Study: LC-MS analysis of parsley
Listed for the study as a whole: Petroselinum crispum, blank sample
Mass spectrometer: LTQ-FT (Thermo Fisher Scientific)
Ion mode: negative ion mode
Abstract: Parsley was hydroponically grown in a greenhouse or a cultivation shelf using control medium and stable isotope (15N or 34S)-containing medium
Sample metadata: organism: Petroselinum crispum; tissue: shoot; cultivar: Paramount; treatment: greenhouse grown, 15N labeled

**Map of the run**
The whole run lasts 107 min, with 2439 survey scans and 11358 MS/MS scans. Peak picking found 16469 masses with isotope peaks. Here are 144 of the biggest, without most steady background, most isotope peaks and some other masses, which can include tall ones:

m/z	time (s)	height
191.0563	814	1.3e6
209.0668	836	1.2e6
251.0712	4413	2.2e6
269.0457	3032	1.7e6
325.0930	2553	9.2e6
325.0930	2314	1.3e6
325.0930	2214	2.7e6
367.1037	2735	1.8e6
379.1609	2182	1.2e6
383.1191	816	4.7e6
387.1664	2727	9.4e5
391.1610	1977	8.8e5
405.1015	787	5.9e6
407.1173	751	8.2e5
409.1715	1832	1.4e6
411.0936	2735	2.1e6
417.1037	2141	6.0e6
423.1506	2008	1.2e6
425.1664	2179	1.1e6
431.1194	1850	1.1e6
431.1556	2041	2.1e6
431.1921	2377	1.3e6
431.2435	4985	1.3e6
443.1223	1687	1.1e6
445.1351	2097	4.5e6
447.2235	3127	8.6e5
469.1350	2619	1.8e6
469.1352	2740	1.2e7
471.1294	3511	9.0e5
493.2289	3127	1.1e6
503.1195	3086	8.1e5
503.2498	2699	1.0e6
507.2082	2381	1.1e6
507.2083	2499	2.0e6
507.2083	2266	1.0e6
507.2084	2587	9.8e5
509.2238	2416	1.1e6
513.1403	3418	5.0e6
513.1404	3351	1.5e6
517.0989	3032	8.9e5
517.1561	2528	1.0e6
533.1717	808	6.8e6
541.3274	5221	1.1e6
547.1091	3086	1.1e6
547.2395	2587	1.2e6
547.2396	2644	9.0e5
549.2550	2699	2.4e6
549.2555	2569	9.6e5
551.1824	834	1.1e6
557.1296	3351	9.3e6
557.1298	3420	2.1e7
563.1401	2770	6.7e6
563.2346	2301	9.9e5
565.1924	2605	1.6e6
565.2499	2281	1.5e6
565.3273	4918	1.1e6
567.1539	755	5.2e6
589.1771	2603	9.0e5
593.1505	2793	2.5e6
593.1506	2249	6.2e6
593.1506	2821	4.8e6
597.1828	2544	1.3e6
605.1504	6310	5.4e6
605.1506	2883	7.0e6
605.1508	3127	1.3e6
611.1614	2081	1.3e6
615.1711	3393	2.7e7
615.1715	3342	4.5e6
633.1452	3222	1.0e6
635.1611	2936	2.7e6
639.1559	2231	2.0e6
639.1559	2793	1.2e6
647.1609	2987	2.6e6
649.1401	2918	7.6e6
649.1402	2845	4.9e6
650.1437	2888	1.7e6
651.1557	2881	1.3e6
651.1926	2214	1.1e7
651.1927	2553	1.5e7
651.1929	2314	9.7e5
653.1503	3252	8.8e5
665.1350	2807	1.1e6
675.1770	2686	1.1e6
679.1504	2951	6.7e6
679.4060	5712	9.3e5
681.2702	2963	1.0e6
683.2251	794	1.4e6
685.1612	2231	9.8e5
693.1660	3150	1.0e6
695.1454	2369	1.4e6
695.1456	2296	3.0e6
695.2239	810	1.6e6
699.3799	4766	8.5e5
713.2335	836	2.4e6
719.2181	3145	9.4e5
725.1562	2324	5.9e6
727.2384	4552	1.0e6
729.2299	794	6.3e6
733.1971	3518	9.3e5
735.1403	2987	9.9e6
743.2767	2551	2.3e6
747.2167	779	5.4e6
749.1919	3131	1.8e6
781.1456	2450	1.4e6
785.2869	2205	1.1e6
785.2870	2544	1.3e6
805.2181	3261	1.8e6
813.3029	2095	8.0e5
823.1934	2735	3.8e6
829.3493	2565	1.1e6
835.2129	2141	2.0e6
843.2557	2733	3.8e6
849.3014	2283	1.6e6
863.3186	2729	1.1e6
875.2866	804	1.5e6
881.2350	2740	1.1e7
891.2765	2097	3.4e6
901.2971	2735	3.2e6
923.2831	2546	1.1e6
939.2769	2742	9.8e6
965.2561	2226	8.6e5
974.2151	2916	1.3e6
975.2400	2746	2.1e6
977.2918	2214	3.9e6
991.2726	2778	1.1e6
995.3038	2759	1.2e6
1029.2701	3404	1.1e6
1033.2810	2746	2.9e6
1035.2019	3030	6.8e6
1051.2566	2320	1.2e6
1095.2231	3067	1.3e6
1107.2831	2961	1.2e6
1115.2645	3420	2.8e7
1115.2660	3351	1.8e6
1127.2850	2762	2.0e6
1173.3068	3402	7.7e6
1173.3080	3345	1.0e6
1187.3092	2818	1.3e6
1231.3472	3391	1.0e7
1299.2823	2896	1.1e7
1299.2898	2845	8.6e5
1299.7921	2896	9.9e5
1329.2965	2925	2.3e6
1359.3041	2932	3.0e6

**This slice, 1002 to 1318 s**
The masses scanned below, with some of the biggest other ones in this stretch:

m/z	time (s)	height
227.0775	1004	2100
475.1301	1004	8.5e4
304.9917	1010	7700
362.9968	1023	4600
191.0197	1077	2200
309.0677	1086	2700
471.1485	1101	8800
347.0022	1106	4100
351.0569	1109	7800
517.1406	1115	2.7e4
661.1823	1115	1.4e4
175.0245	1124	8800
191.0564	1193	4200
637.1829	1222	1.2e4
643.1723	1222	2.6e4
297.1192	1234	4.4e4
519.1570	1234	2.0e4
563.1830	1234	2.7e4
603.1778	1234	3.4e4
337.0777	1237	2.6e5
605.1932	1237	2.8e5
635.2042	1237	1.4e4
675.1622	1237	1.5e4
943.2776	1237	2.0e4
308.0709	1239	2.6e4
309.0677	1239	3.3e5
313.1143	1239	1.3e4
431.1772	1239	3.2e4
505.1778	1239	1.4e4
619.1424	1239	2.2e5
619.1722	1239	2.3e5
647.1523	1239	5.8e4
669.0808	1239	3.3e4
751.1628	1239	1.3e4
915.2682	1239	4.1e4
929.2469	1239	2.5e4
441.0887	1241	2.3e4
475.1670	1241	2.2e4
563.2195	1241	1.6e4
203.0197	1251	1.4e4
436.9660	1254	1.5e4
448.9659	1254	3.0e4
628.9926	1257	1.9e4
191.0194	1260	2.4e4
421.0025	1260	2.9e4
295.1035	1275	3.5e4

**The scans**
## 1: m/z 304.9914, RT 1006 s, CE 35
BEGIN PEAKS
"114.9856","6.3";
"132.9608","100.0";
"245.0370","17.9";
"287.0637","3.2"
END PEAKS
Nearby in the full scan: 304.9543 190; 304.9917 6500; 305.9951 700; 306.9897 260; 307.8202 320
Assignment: Reads as inorganic or metal-containing ion. A better scan would help confirm this. (p = 0.78)

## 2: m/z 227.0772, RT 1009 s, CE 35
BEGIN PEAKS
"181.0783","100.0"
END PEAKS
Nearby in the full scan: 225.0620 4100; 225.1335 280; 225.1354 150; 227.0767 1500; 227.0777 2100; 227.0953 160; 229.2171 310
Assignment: Ion formula probably C7H15O8-. This ion alone may not settle the call. Much of the strong signal is not assigned to this ion.

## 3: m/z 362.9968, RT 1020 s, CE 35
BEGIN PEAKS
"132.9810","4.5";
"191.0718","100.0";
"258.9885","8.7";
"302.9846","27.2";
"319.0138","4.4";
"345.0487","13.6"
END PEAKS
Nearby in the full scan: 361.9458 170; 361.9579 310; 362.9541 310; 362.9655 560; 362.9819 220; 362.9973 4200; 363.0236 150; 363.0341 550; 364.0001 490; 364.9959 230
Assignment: Reads as inorganic or metal-containing ion. A better scan would help confirm this. (p = 0.78)

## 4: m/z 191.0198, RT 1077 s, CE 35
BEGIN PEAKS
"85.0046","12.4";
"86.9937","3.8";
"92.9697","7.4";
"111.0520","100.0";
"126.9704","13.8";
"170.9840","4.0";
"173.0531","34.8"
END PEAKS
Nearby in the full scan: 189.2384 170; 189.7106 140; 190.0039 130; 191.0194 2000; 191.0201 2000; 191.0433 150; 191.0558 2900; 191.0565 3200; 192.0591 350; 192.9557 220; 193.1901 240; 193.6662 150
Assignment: Ion formula probably C6H7O7-. A better scan would help confirm this. Much of the strong signal is not assigned to this ion. The spectrum may be mixed.

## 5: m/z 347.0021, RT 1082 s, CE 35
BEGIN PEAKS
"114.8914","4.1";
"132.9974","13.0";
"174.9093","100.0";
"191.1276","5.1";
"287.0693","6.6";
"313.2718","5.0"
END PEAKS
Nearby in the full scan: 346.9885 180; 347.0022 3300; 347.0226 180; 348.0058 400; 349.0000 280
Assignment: Reads as inorganic or metal-containing ion. A better scan would help confirm this. (p = 0.78)

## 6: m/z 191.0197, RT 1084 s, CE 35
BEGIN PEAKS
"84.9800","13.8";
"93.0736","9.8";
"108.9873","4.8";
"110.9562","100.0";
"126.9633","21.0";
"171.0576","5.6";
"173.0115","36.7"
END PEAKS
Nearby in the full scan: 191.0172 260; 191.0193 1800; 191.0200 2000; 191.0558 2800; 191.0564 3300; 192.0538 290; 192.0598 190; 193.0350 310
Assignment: Ion formula probably C6H7O7-. Much of the strong signal is not assigned to this ion. The spectrum may be mixed.

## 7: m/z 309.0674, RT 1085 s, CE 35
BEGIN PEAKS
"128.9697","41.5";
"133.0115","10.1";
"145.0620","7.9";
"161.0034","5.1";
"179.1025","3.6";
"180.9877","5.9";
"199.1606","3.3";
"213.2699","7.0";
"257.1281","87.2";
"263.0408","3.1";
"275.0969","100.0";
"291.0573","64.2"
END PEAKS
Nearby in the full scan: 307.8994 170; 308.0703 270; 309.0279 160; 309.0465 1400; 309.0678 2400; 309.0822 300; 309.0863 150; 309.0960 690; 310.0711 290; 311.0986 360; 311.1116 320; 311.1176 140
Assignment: Precursor loses H2O to 291.0573. The spectrum may be mixed.

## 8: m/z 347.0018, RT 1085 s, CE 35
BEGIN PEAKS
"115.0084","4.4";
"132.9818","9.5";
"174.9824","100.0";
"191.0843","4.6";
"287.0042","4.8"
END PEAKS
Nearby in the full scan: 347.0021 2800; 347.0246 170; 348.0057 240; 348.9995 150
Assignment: Reads as inorganic or metal-containing ion. A better scan would help confirm this. (p = 0.78)

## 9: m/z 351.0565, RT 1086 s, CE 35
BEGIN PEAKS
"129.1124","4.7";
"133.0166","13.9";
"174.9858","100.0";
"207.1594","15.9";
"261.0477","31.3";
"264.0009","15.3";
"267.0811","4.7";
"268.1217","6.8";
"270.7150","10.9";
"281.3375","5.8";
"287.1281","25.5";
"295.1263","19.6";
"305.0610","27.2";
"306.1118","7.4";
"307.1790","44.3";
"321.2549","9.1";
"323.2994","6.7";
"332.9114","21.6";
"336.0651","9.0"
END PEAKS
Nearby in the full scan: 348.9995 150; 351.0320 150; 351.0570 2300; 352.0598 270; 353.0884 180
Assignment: Ion formula probably C12H15O12-. A better scan would help confirm this. Much of the strong signal is not assigned to this ion.

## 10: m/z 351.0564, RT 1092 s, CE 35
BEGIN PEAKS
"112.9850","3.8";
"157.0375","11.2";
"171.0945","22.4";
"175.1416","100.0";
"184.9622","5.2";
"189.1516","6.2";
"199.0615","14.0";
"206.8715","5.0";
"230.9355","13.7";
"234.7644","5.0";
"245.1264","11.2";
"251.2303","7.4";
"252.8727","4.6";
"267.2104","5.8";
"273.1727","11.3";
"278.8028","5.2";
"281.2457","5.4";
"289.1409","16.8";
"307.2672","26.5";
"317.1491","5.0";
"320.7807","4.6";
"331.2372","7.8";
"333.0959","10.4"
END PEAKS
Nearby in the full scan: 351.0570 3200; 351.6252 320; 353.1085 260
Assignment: Ion formula probably C12H15O12-. A better scan would help confirm this. Much of the strong signal is not assigned to this ion.

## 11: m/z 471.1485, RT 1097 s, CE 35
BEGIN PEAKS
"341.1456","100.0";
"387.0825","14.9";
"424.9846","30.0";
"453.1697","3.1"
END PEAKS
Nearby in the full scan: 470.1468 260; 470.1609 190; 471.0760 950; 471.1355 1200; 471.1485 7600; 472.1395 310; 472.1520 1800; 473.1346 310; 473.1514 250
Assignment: Formula candidates: C27H24N2O4P-, score 0.21.

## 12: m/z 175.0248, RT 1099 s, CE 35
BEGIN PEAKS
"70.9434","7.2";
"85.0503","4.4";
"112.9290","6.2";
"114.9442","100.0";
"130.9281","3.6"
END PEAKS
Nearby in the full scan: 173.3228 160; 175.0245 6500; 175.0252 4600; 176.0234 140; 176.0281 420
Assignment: Ion formula probably C6H7O6-. Much of the strong signal is not assigned to this ion.

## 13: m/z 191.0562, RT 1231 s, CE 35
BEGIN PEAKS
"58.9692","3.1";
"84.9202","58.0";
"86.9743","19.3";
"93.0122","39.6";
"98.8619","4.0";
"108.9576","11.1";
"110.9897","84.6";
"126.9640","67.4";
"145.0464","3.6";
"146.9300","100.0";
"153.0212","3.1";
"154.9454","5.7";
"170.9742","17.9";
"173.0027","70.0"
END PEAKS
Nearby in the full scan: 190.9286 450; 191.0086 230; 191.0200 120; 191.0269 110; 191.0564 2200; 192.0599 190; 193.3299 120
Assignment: Ion formula probably C7H11O6-. A better scan would help confirm this. Much of the strong signal is not assigned to this ion.

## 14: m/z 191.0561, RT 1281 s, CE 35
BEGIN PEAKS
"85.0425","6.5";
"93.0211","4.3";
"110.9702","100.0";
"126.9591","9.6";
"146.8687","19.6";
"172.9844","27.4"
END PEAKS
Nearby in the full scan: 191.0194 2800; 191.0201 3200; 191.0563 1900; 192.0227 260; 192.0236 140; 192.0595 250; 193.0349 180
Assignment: Ion formula probably C7H11O6-. Much of the strong signal is not assigned to this ion. The spectrum may be mixed.

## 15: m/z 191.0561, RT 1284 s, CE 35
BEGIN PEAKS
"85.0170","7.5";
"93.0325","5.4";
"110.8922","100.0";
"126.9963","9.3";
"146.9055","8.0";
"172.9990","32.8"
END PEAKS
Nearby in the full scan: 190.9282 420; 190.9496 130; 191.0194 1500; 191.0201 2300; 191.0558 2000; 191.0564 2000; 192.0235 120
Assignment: Ion formula probably C7H11O6-. A better scan would help confirm this. Much of the strong signal is not assigned to this ion. The spectrum may be mixed.

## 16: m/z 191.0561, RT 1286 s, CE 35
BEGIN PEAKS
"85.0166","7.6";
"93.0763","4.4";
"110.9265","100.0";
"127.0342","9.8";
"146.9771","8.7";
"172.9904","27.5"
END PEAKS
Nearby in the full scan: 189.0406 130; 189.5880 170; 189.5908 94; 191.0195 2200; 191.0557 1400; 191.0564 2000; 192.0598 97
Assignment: Ion formula probably C7H11O6-. Much of the strong signal is not assigned to this ion. The spectrum may be mixed.

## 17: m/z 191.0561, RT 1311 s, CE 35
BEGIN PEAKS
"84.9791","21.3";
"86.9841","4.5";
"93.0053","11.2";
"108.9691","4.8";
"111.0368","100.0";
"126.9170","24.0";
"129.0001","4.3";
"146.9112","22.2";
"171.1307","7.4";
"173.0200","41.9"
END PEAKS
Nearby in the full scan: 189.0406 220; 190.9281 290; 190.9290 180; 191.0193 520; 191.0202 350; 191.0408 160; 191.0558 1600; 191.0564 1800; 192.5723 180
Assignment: Ion formula probably C7H11O6-. Much of the strong signal is not assigned to this ion. The spectrum may be mixed.

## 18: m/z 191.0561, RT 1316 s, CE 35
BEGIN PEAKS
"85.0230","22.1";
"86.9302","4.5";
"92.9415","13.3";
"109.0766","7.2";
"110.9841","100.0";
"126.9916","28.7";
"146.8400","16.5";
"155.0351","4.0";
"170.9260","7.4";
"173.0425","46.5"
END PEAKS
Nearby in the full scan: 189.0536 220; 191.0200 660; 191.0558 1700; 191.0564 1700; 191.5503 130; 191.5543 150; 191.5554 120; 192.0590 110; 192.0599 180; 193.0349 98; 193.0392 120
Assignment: C7H11O6-; most likely C7H12O6 as [M-H]-. No structure assigned. Much of the strong signal is not assigned to this ion. The spectrum may be mixed.

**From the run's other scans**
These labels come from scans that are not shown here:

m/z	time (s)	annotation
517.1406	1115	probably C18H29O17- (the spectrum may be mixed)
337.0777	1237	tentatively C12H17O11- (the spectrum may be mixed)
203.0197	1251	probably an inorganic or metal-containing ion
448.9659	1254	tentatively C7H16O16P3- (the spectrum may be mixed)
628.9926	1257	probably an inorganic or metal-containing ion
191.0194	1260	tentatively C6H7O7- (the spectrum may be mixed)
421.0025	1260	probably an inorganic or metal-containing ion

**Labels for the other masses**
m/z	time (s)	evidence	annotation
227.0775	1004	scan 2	tentatively C7H15O8- (the spectrum may be mixed)
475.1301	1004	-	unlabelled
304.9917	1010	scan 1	probably an inorganic or metal-containing ion
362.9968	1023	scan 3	probably an inorganic or metal-containing ion
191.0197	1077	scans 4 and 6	tentatively C6H7O7- (the spectrum may be mixed)
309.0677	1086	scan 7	unlabelled
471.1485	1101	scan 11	unlabelled
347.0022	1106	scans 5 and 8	probably an inorganic or metal-containing ion
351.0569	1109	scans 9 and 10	tentatively C12H15O12- (the spectrum may be mixed)
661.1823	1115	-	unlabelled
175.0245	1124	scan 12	tentatively C6H7O6- (the spectrum may be mixed)
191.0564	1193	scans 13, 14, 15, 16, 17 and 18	probably C7H12O6 [M-H]- (the spectrum may be mixed)
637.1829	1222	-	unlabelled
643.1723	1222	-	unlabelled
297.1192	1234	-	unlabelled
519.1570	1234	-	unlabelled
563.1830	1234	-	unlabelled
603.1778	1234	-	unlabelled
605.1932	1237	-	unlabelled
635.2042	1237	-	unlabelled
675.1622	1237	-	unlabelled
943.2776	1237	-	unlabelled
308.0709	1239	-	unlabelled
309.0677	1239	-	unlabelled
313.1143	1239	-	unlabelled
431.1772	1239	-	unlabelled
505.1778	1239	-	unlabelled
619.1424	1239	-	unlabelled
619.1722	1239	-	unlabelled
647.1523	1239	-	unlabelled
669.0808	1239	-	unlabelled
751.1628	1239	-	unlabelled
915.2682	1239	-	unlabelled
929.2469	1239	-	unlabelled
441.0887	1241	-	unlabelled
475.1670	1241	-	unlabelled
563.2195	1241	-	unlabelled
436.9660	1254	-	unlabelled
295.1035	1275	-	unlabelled